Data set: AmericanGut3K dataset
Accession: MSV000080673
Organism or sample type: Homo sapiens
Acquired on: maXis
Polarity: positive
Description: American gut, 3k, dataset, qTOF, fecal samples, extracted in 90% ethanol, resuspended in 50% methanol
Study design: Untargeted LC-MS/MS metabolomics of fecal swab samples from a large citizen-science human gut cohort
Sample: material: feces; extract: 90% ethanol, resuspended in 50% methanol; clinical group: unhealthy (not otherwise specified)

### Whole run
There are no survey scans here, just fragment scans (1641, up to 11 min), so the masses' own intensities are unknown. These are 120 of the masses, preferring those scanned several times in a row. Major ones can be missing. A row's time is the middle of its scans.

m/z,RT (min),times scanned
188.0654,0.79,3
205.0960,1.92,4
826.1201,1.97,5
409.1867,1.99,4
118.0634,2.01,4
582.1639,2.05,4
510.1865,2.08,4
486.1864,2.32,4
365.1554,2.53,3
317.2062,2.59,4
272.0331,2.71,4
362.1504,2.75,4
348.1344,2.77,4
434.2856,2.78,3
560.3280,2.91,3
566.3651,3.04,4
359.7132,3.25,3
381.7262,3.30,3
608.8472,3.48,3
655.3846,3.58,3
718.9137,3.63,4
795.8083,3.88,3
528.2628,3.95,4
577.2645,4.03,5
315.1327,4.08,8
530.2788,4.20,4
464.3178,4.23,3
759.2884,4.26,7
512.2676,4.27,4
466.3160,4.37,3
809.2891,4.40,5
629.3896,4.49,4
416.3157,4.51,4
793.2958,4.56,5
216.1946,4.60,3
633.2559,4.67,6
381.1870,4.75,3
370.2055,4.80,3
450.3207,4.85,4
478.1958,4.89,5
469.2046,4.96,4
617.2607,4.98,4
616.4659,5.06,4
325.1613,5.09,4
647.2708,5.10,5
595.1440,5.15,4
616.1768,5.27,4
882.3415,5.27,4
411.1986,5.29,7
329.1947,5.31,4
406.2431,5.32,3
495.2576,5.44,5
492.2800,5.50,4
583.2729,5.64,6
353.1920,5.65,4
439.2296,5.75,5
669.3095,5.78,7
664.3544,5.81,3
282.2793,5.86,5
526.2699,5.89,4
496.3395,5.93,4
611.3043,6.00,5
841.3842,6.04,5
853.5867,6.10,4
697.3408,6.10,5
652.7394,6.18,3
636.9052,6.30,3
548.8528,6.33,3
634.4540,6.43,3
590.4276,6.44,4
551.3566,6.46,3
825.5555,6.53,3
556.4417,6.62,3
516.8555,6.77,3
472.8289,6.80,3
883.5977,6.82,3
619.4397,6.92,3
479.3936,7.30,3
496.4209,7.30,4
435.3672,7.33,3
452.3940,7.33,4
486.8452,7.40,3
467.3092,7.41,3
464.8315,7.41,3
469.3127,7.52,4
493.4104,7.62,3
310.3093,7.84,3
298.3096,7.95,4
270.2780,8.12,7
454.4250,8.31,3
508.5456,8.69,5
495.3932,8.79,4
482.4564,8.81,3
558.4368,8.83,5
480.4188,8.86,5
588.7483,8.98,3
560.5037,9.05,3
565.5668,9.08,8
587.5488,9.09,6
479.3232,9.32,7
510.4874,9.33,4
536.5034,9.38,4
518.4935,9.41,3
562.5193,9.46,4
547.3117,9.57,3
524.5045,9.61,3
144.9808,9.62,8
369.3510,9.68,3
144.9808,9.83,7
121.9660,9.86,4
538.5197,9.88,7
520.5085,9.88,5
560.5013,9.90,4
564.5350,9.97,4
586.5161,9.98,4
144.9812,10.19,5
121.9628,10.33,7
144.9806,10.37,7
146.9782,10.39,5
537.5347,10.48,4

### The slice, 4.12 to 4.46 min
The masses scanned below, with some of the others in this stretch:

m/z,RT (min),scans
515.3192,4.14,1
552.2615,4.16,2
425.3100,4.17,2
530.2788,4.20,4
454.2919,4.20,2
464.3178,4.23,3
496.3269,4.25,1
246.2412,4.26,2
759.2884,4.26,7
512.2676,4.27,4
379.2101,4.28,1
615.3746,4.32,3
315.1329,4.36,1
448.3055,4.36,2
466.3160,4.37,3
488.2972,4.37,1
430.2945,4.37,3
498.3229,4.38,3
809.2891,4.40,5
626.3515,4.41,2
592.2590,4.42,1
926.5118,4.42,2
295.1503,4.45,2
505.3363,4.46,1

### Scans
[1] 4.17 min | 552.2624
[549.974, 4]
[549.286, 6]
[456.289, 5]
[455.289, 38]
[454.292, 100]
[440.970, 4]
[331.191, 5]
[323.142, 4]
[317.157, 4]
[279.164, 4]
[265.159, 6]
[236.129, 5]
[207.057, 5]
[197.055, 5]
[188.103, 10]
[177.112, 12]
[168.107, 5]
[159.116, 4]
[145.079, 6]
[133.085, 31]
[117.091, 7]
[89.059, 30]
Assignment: Tentative composition C26H43NNaO8S+. A better scan would help confirm this.
Annotated peaks:
- 454.292 C26H41NNaO4+ (loss of H2O4S)
- 323.142 C15H24NaO6+
- 236.129 C10H22NO3S+
- 197.055 C11H10NaO2+
- 188.103 C10H15NNaO+
- 159.116 C12H15+
- 133.085 C6H13O3+
- 117.091 C6H13O2+
- 89.059 C4H9O2+

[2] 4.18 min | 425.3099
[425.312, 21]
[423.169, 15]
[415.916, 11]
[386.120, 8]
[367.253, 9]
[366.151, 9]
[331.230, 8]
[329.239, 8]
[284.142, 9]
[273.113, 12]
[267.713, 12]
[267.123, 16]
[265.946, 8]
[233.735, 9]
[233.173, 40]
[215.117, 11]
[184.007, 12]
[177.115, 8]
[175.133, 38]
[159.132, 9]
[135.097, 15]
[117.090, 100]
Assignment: Tentatively PPG (7), CC(O)COC(C)COC(C)COC(C)COC(C)COC(C)COC(C)CO (C21H44O8, [M+H]+). Class: Organooxygen compounds.
Candidates for C21H44O8 [M+H]+, with the chance of each:
- 0.52 PPG (7), CC(O)COC(C)COC(C)COC(C)COC(C)COC(C)COC(C)CO
- 0.10 CC(O)COCC(C)OCC(C)OCC(C)OCC(C)OCC(C)OCC(C)O
- 0.38 not listed
Annotated peaks:
- 425.312 C21H45O8+ precursor
- 233.173 C12H25O4+
- 175.133 C9H19O3+
- 117.090 C6H13O2+

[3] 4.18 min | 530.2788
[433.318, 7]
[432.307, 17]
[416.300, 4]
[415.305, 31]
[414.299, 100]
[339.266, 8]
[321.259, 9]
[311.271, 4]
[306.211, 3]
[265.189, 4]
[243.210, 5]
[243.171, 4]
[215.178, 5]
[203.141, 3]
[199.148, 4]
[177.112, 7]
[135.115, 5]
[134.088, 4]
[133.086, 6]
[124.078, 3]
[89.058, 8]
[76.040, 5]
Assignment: Likely glycodeoxycholic acid 3-sulfate, CC(CCC(=O)NCC(=O)O)C1CCC2C3CCC4CC(OS(=O)(=O)O)CCC4(C)C3CC(O)C12C or a close isomer (C26H43NO8S, [M+H]+).
Candidates for C26H43NO8S [M+H]+, with the chance of each:
- 0.36 glycodeoxycholic acid 3-sulfate, CC(CCC(=O)NCC(=O)O)C1CCC2C3CCC4CC(OS(=O)(=O)O)CCC4(C)C3CC(O)C12C
- 0.08 CC(CCC(=O)NCC(=O)O)C1CCC2C3C(O)CC4CC(OS(=O)(=O)O)CCC4(C)C3CCC12C
- 0.05 glycochenodeoxycholic acid 7-sulfate, CC(CCC(=O)NCC(=O)O)C1CCC2C3C(OS(=O)(=O)O)CC4CC(O)CCC4(C)C3CCC12C
- 0.51 not listed
Annotated peaks:
- 432.307 C26H42NO4+ (loss of H2O4S)
- 416.300 C22H42NO6+
- 414.299 C23H44NO3S+
- 215.178 C16H23+
- 135.115 C10H15+
- 133.086 C6H13O3+
- 89.058 C4H9O2+
- 76.040 C2H6NO2+

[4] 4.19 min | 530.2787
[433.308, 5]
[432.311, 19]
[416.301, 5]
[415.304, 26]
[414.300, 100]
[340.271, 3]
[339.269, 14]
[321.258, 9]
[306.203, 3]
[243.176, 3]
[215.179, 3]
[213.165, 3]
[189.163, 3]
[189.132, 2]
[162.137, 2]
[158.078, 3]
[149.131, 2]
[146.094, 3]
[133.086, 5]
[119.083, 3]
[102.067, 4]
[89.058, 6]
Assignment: Likely glycodeoxycholic acid 3-sulfate, CC(CCC(=O)NCC(=O)O)C1CCC2C3CCC4CC(OS(=O)(=O)O)CCC4(C)C3CC(O)C12C or a close isomer (C26H43NO8S, [M+H]+).
Candidates for C26H43NO8S [M+H]+, with the chance of each:
- 0.37 glycodeoxycholic acid 3-sulfate, CC(CCC(=O)NCC(=O)O)C1CCC2C3CCC4CC(OS(=O)(=O)O)CCC4(C)C3CC(O)C12C
- 0.08 CC(CCC(=O)NCC(=O)O)C1CCC2C3C(O)CC4CC(OS(=O)(=O)O)CCC4(C)C3CCC12C
- 0.05 glycochenodeoxycholic acid 7-sulfate, CC(CCC(=O)NCC(=O)O)C1CCC2C3C(OS(=O)(=O)O)CC4CC(O)CCC4(C)C3CCC12C
- 0.50 not listed
Annotated peaks:
- 432.311 C26H42NO4+ (loss of H2O4S)
- 416.301 C22H42NO6+
- 414.300 C23H44NO3S+
- 133.086 C6H13O3+
- 89.058 C4H9O2+

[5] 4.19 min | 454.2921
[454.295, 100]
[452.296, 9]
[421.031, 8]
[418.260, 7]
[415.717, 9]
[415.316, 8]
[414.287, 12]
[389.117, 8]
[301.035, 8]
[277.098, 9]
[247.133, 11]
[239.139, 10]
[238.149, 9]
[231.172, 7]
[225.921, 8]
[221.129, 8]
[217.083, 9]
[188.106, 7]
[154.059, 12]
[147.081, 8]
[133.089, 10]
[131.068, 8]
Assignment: The ion is C26H41NNaO4+. Another ion of the same compound would help confirm this.

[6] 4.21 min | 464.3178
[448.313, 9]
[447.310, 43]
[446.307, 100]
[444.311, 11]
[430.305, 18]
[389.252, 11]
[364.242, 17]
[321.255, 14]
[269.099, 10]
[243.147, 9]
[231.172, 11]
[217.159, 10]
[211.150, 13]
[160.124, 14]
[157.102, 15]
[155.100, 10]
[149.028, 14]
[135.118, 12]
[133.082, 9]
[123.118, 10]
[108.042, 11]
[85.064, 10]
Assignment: Precursor loses H2O to 446.307, HF to 444.311. Low-mass fragments fit 135.118 C10H15+. No confident formula. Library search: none.

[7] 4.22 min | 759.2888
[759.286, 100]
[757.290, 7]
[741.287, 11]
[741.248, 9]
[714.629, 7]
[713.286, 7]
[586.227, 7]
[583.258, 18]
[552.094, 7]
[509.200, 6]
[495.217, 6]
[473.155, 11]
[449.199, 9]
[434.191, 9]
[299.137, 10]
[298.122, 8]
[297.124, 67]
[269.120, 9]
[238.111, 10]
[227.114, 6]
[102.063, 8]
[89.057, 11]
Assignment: Tentative composition C39H43N4O12+. A better scan would help confirm this.
Annotated peaks:
- 759.286 C39H43N4O12+ precursor
- 299.137 C17H19N2O3+

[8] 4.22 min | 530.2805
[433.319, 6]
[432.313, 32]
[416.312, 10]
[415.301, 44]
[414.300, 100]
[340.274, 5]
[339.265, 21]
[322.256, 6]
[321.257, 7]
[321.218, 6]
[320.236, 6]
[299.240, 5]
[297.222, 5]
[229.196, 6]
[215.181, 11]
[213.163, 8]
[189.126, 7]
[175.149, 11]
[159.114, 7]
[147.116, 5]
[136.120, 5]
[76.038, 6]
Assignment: Likely glycodeoxycholic acid 3-sulfate, CC(CCC(=O)NCC(=O)O)C1CCC2C3CCC4CC(OS(=O)(=O)O)CCC4(C)C3CC(O)C12C or a close isomer (C26H43NO8S, [M+H]+).
Candidates for C26H43NO8S [M+H]+, with the chance of each:
- 0.36 glycodeoxycholic acid 3-sulfate, CC(CCC(=O)NCC(=O)O)C1CCC2C3CCC4CC(OS(=O)(=O)O)CCC4(C)C3CC(O)C12C
- 0.08 CC(CCC(=O)NCC(=O)O)C1CCC2C3C(O)CC4CC(OS(=O)(=O)O)CCC4(C)C3CCC12C
- 0.05 glycochenodeoxycholic acid 7-sulfate, CC(CCC(=O)NCC(=O)O)C1CCC2C3C(OS(=O)(=O)O)CC4CC(O)CCC4(C)C3CCC12C
- 0.51 not listed
Annotated peaks:
- 414.300 C23H44NO3S+
- 339.265 C24H35O+
- 321.218 C23H29O+
- 299.240 C18H35OS+
- 229.196 C14H29S+
- 215.181 C13H27S+
- 189.126 C13H17O+
- 159.114 C12H15+
- 147.116 C11H15+
- 76.038 C2H6NO2+

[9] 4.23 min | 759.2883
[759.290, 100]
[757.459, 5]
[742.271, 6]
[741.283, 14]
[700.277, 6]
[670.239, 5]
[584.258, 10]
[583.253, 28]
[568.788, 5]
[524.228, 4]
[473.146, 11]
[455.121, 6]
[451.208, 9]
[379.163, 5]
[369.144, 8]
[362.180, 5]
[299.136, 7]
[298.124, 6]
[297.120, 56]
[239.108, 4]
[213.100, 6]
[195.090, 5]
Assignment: Tentative composition C39H43N4O12+. A better scan would help confirm this.
Annotated peaks:
- 759.290 C39H43N4O12+ precursor
- 670.239 C36H36N3O10+ (loss of C3H7NO2)
- 213.100 C13H13N2O+
- 195.090 C13H11N2+

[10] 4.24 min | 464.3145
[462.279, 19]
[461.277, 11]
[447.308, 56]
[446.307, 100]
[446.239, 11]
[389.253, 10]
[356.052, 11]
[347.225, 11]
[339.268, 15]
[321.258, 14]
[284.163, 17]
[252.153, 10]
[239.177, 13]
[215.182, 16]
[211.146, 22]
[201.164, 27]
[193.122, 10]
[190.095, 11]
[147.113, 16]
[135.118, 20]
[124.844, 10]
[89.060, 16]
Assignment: Ranked ion formulas (unconfirmed): C30H42NO3+ 0.88. Under C30H42NO3+: assigned product ions: 446.307 C30H40NO2+, 339.268 C24H35O+, 321.258 C24H33+, 284.163 C18H22NO2+, 239.177 C18H23+, 211.146 C16H19+, 201.164 C15H21+, 193.122 C12H17O2+. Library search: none.

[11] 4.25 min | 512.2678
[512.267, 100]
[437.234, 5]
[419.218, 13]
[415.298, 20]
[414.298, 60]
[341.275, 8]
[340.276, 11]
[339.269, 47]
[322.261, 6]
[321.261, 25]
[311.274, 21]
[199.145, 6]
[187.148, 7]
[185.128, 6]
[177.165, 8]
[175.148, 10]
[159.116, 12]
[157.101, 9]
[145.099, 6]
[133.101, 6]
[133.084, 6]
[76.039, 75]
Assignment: Ion C26H42NO7S+, likely [M+H]+ of C26H41NO7S; structure open. A better scan would help confirm this.
Candidates, with the chance of each:
- 0.29 CC(CCC(=O)NCC(=O)O)C1CCC2C3CC=C4CC(OS(=O)(=O)O)CCC4(C)C3CCC12C as [M+H]+
- 0.05 CC(CCC(=O)NCC(=O)O)C1CCC2C3C(O)CC4CC(OS(=O)(=O)O)CCC4(C)C3CCC12C as [M+H-H2O]+
- 0.66 not listed
Annotated peaks:
- 512.267 C26H42NO7S+ precursor
- 437.234 C24H37O5S+ (loss of C2H5NO2)
- 419.218 C24H35O4S+ (loss of C2H7NO3)
- 414.298 C26H40NO3+ (loss of H2O4S)
- 199.145 C15H19+
- 187.148 C14H19+
- 175.148 C13H19+
- 159.116 C12H15+
- 157.101 C12H13+
- 145.099 C11H13+
- 133.101 C10H13+
- 76.039 C2H6NO2+

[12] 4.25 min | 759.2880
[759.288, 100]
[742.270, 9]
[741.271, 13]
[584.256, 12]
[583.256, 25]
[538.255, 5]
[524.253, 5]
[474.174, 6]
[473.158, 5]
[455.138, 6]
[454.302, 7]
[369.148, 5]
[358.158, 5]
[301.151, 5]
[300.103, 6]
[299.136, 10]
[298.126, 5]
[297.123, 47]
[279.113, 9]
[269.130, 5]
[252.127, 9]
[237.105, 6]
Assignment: Tentative composition C39H43N4O12+. A better scan would help confirm this.
Annotated peaks:
- 759.288 C39H43N4O12+ precursor
- 741.271 C39H41N4O11+ (loss of H2O)
- 237.105 C8H17N2O6+

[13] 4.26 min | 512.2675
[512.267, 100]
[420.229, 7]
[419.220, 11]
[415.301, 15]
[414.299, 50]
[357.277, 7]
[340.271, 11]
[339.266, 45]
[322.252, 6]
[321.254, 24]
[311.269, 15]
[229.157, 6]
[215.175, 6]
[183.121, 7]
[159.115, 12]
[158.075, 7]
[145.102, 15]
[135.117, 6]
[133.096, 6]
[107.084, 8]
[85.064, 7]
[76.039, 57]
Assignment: Tentatively CC(CCC(=O)NCC(=O)O)C1CCC2C3CC=C4CC(OS(=O)(=O)O)CCC4(C)C3CCC12C or a related isomer (C26H41NO7S, [M+H]+).
Candidates, with the chance of each:
- 0.40 CC(CCC(=O)NCC(=O)O)C1CCC2C3CC=C4CC(OS(=O)(=O)O)CCC4(C)C3CCC12C as [M+H]+
- 0.07 CC(CCC(=O)NCC(=O)O)C1CCC2C3C(O)CC4CC(OS(=O)(=O)O)CCC4(C)C3CCC12C as [M+H-H2O]+
- 0.53 not listed
Annotated peaks:
- 512.267 C26H42NO7S+ precursor
- 419.220 C24H35O4S+ (loss of C2H7NO3)
- 414.299 C26H40NO3+ (loss of H2O4S)
- 321.254 C24H33+
- 311.269 C23H35+
- 229.157 C16H21O+
- 183.121 C11H19S+
- 159.115 C12H15+
- 145.102 C11H13+
- 135.117 C10H15+
- 107.084 C8H11+
- 85.064 C5H9O+
- 76.039 C2H6NO2+

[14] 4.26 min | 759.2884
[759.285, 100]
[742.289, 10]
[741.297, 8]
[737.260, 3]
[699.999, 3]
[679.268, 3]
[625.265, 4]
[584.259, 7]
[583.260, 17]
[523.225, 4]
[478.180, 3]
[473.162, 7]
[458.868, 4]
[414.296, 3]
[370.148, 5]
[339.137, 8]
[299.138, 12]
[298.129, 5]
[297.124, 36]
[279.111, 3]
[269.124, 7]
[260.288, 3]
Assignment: Tentative composition C39H43N4O12+. A better scan would help confirm this.
Annotated peaks:
- 759.285 C39H43N4O12+ precursor
- 370.148 C17H24NO8+
- 279.111 C17H15N2O2+

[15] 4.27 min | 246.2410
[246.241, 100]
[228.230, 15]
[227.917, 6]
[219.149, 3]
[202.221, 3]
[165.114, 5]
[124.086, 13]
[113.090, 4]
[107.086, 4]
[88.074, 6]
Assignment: Tentative composition C14H32NO2+.

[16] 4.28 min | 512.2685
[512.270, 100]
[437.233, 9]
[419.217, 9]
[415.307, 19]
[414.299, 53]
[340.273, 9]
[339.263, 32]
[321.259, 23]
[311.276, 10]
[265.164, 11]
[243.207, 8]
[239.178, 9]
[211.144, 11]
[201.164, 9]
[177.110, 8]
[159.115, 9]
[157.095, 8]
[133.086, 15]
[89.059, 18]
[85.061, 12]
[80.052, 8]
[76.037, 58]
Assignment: Ion C26H42NO7S+, likely [M+H]+ of C26H41NO7S; structure open.
Candidates, with the chance of each:
- 0.40 CC(CCC(=O)NCC(=O)O)C1CCC2C3CC=C4CC(OS(=O)(=O)O)CCC4(C)C3CCC12C as [M+H]+
- 0.07 CC(CCC(=O)NCC(=O)O)C1CCC2C3C(O)CC4CC(OS(=O)(=O)O)CCC4(C)C3CCC12C as [M+H-H2O]+
- 0.53 not listed
Annotated peaks:
- 512.270 C26H42NO7S+ precursor
- 437.233 C24H37O5S+ (loss of C2H5NO2)
- 414.299 C26H40NO3+ (loss of H2O4S)
- 339.263 C24H35O+
- 311.276 C20H39S+
- 265.164 C12H25O6+
- 243.207 C18H27+
- 239.178 C18H23+
- 159.115 C12H15+
- 76.037 C2H6NO2+

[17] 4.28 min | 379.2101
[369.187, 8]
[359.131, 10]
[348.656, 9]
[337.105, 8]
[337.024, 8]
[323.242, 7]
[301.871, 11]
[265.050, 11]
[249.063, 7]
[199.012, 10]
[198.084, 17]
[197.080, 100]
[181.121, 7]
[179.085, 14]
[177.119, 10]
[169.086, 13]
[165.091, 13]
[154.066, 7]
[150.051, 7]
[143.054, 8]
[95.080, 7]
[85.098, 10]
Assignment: Tentatively CCCCCCCCCC(=CC1=C(C)C(=O)C(OC)=C(OC)C1=O)C(=O)O (C21H30O6, [M+H]+).
Candidates for C21H30O6 [M+H]+, with the chance of each:
- 0.58 CCCCCCCCCC(=CC1=C(C)C(=O)C(OC)=C(OC)C1=O)C(=O)O
- 0.42 not listed
Annotated peaks:
- 197.080 C10H13O4+
- 181.121 C11H17O2+
- 179.085 C14H11+
- 169.086 C9H13O3+
- 165.091 C10H13O2+

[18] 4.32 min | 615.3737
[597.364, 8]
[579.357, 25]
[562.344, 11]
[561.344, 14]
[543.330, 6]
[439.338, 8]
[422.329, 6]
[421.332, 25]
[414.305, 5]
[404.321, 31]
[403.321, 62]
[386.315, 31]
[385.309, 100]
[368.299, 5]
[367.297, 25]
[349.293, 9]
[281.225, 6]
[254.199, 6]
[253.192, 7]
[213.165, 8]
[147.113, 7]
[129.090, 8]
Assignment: Ion C32H55O11+, likely [M+H]+ of C32H54O11; structure open. Class: Steroids and steroid derivatives.
Annotated peaks:
- 597.364 C32H53O10+ (loss of H2O)
- 561.344 C32H49O8+ (loss of 3 H2O)
- 543.330 C32H47O7+
- 439.338 C26H47O5+
- 421.332 C26H45O4+
- 403.321 C26H43O3+
- 385.309 C26H41O2+
- 349.293 C19H41O5+
- 281.225 C21H29+
- 253.192 C19H25+
- 213.165 C16H21+
- 129.090 C7H13O2+

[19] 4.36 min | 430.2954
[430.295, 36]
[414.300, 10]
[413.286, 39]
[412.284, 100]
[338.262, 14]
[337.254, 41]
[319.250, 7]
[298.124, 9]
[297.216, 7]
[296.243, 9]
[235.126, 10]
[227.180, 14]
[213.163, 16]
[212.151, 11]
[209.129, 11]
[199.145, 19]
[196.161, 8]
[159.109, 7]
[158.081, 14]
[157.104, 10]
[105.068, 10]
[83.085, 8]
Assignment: Tentative composition C26H40NO4+.
Annotated peaks:
- 430.295 C26H40NO4+ precursor
- 412.284 C26H38NO3+ (loss of H2O)
- 337.254 C24H33O+ (loss of C2H7NO3)
- 297.216 C21H29O+
- 213.163 C16H21+
- 209.129 C16H17+
- 199.145 C15H19+
- 158.081 C7H12NO3+
- 105.068 C8H9+
- 83.085 C6H11+

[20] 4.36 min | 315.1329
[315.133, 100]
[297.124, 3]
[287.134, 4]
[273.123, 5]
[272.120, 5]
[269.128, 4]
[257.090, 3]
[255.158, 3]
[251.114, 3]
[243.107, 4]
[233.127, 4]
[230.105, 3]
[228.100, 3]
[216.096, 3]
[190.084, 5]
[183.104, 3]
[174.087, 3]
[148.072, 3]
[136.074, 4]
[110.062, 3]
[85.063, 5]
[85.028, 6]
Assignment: Tentative composition C17H19N2O4+.
Annotated peaks:
- 315.133 C17H19N2O4+ precursor
- 297.124 C17H17N2O3+ (loss of H2O)
- 287.134 C16H19N2O3+ (loss of CO)
- 273.123 C15H17N2O3+ (loss of C2H2O)
- 269.128 C16H17N2O2+ (loss of CH2O2)
- 257.090 C14H13N2O3+ (loss of C3H6O)
- 233.127 C13H17N2O2+ (loss of C4H2O2)
- 228.100 C14H14NO2+ (loss of C3H5NO2)
- 190.084 C11H12NO2+
- 136.074 C8H10NO+
- 85.063 C5H9O+
- 85.028 C4H5O2+

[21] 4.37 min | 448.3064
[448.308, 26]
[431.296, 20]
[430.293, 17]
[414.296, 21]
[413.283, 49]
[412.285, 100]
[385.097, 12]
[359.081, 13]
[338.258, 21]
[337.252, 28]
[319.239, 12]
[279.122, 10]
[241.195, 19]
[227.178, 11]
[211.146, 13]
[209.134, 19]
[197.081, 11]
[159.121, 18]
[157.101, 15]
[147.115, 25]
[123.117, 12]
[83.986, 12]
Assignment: Likely glycocholic acid, CC(CCC(=O)NCC(=O)O)C1CCC2C3C(O)CC4CC(O)CCC4(C)C3CC(O)C12C or a close isomer (C26H43NO6, [M+H-H2O]+).
Candidates for C26H43NO6 [M+H-H2O]+, with the chance of each:
- 0.46 glycocholic acid, CC(CCC(=O)NCC(=O)O)C1CCC2C3C(O)CC4CC(O)CCC4(C)C3CC(O)C12C
- 0.08 CC(CCC(=O)NCC(=O)O)C1CCC2C3CC(O)C4CC(O)CCC4(C)C3CC(O)C12C
- 0.05 glycohyocholic acid, CC(CCC(=O)NCC(=O)O)C1CCC2C3C(O)C(O)C4CC(O)CCC4(C)C3CCC12C
- 0.41 not listed
Annotated peaks:
- 430.293 C26H40NO4+ (loss of H2O)
- 412.285 C26H38NO3+ (loss of 2 H2O)
- 337.252 C24H33O+
- 319.239 C24H31+
- 279.122 C15H19O5+
- 241.195 C18H25+
- 227.178 C17H23+
- 211.146 C16H19+
- 197.081 C10H13O4+
- 157.101 C12H13+
- 147.115 C11H15+
- 123.117 C9H15+

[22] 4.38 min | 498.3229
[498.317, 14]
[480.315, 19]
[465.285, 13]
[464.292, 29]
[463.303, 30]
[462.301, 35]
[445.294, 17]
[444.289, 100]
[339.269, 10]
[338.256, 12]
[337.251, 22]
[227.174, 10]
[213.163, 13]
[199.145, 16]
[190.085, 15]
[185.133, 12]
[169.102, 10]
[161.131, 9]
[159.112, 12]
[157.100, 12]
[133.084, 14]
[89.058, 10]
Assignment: Tentative composition C27H48NO5S+.
Candidates for C27H47NO5S [M+H]+, with the chance of each:
- 0.14 CC(CCC(=O)NCCS(C)=O)C1CCC2C3C(O)CC4CC(O)CCC4(C)C3CC(O)C12C
- 0.14 CC(CCC(=O)NCCS(C)(=O)=O)C1CCC2C3C(O)CC4CC(O)CCC4(C)C3CCC12C
- 0.03 CC(CCC(=O)NCCS(C)(=O)=O)C1CCC2C3CCC4CC(O)CCC4(C)C3CC(O)C12C
- 0.69 not listed
Annotated peaks:
- 498.317 C27H48NO5S+ precursor
- 480.315 C27H46NO4S+ (loss of H2O)
- 462.301 C27H44NO3S+ (loss of 2 H2O)
- 444.289 C27H42NO2S+ (loss of 3 H2O)
- 213.163 C16H21+
- 199.145 C15H19+
- 190.085 C11H12NO2+
- 169.102 C10H17S+
- 161.131 C12H17+
- 157.100 C12H13+

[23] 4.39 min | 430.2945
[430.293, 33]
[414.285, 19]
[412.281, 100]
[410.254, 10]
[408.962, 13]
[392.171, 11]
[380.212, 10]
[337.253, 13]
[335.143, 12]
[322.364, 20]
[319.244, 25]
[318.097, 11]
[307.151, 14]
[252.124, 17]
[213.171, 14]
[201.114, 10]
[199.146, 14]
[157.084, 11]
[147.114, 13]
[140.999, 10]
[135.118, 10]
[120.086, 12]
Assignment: Comes out with scan 21, and the two masses fit one molecule, C26H43NO6, as [M+H-H2O]+ there and [M+H-2H2O]+ here. The ion is then C26H40NO4+.
Annotated peaks:
- 430.293 C26H40NO4+ precursor
- 412.281 C26H38NO3+ (loss of H2O)
- 337.253 C24H33O+ (loss of C2H7NO3)
- 252.124 C13H18NO4+
- 199.146 C15H19+
- 157.084 C8H13O3+
- 147.114 C11H15+

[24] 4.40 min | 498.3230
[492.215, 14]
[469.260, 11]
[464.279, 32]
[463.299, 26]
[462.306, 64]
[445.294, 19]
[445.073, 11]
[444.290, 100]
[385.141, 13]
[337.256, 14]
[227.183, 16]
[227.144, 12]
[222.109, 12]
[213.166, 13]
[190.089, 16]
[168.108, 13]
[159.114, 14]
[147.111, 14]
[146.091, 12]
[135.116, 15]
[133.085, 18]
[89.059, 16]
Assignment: Tentative composition C27H48NO5S+.
Annotated peaks:
- 464.279 C26H42NO4S+
- 444.290 C27H42NO2S+ (loss of 3 H2O)
- 337.256 C21H37OS+
- 227.183 C14H27S+
- 222.109 C12H16NO3+
- 213.166 C13H25S+
- 190.089 C8H16NO2S+
- 159.114 C12H15+
- 135.116 C10H15+

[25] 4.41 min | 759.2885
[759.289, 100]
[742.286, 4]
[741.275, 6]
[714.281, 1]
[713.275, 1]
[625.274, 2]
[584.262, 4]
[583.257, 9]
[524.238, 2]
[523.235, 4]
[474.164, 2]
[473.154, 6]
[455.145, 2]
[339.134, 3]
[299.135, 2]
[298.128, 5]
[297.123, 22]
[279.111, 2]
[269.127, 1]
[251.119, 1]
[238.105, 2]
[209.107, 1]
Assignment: Tentative composition C39H43N4O12+. Class: Tetrapyrroles and derivatives.
Annotated peaks:
- 759.289 C39H43N4O12+ precursor
- 741.275 C39H41N4O11+ (loss of H2O)
- 713.275 C38H41N4O10+ (loss of CH2O2)
- 279.111 C17H15N2O2+
- 269.127 C16H17N2O2+
- 251.119 C16H15N2O+
- 238.105 C12H16NO4+
- 209.107 C14H13N2+

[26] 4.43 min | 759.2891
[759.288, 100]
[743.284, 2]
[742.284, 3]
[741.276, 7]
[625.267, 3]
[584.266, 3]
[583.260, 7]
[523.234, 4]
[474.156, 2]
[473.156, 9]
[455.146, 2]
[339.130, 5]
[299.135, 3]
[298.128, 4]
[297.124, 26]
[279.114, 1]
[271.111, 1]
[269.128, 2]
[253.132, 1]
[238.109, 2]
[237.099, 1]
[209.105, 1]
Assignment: Tentative composition C39H43N4O12+.
Annotated peaks:
- 759.288 C39H43N4O12+ precursor
- 741.276 C39H41N4O11+ (loss of H2O)
- 253.132 C16H17N2O+
- 209.105 C14H13N2+

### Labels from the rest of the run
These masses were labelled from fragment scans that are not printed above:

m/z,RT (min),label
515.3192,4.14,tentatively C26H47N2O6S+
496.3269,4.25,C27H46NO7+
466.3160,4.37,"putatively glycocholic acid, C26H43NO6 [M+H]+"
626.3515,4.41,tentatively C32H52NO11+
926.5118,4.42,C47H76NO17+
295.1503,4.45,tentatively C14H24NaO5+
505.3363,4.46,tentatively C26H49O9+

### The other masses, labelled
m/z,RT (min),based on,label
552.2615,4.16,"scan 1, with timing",probably [M+Na]+ of the molecule that gives 530.2788 (likely glycodeoxycholic acid 3-sulfate or an isomer)
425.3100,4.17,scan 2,"tentatively PPG (7), C21H44O8 [M+H]+, usually a lab contaminant"
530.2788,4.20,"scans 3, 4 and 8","likely glycodeoxycholic acid 3-sulfate or an isomer, C26H43NO8S [M+H]+"
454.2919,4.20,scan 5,probably C26H41NNaO4+
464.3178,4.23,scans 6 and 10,no label
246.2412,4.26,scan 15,tentatively C14H32NO2+
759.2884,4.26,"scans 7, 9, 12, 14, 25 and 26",tentatively C39H43N4O12+
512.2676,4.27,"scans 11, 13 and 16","tentatively CC(CCC(=O)NCC(=O)O)C1CCC2C3CC=C4CC(OS(=O)(=O)O)CCC4(C)C3CCC12C or an isomer, C26H41NO7S [M+H]+"
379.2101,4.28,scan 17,"tentatively CCCCCCCCCC(=CC1=C(C)C(=O)C(OC)=C(OC)C1=O)C(=O)O, C21H30O6 [M+H]+"
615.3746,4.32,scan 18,probably C32H54O11 [M+H]+
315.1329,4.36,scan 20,tentatively C17H19N2O4+
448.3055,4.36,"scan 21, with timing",probably [M+H-H2O]+ of the molecule that gives 466.3160 (putatively glycocholic acid)
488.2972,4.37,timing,probably [M+Na]+ of the molecule that gives 466.3160 (putatively glycocholic acid)
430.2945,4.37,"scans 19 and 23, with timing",probably [M+H-2H2O]+ of the molecule that gives 466.3160 (putatively glycocholic acid)
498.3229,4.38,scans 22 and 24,tentatively C27H48NO5S+
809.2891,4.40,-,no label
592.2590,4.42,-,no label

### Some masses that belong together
- At 4.20 min, 2 masses probably come from one molecule, likely glycodeoxycholic acid 3-sulfate or an isomer (C26H43NO8S): 530.2788 [M+H]+ and 552.2615 [M+Na]+.
- At 4.37 min, 4 masses probably come from one molecule, putatively glycocholic acid (C26H43NO6): 466.3160 [M+H]+, 488.2972 [M+Na]+, 448.3055 [M+H-H2O]+ and 430.2945 [M+H-2H2O]+.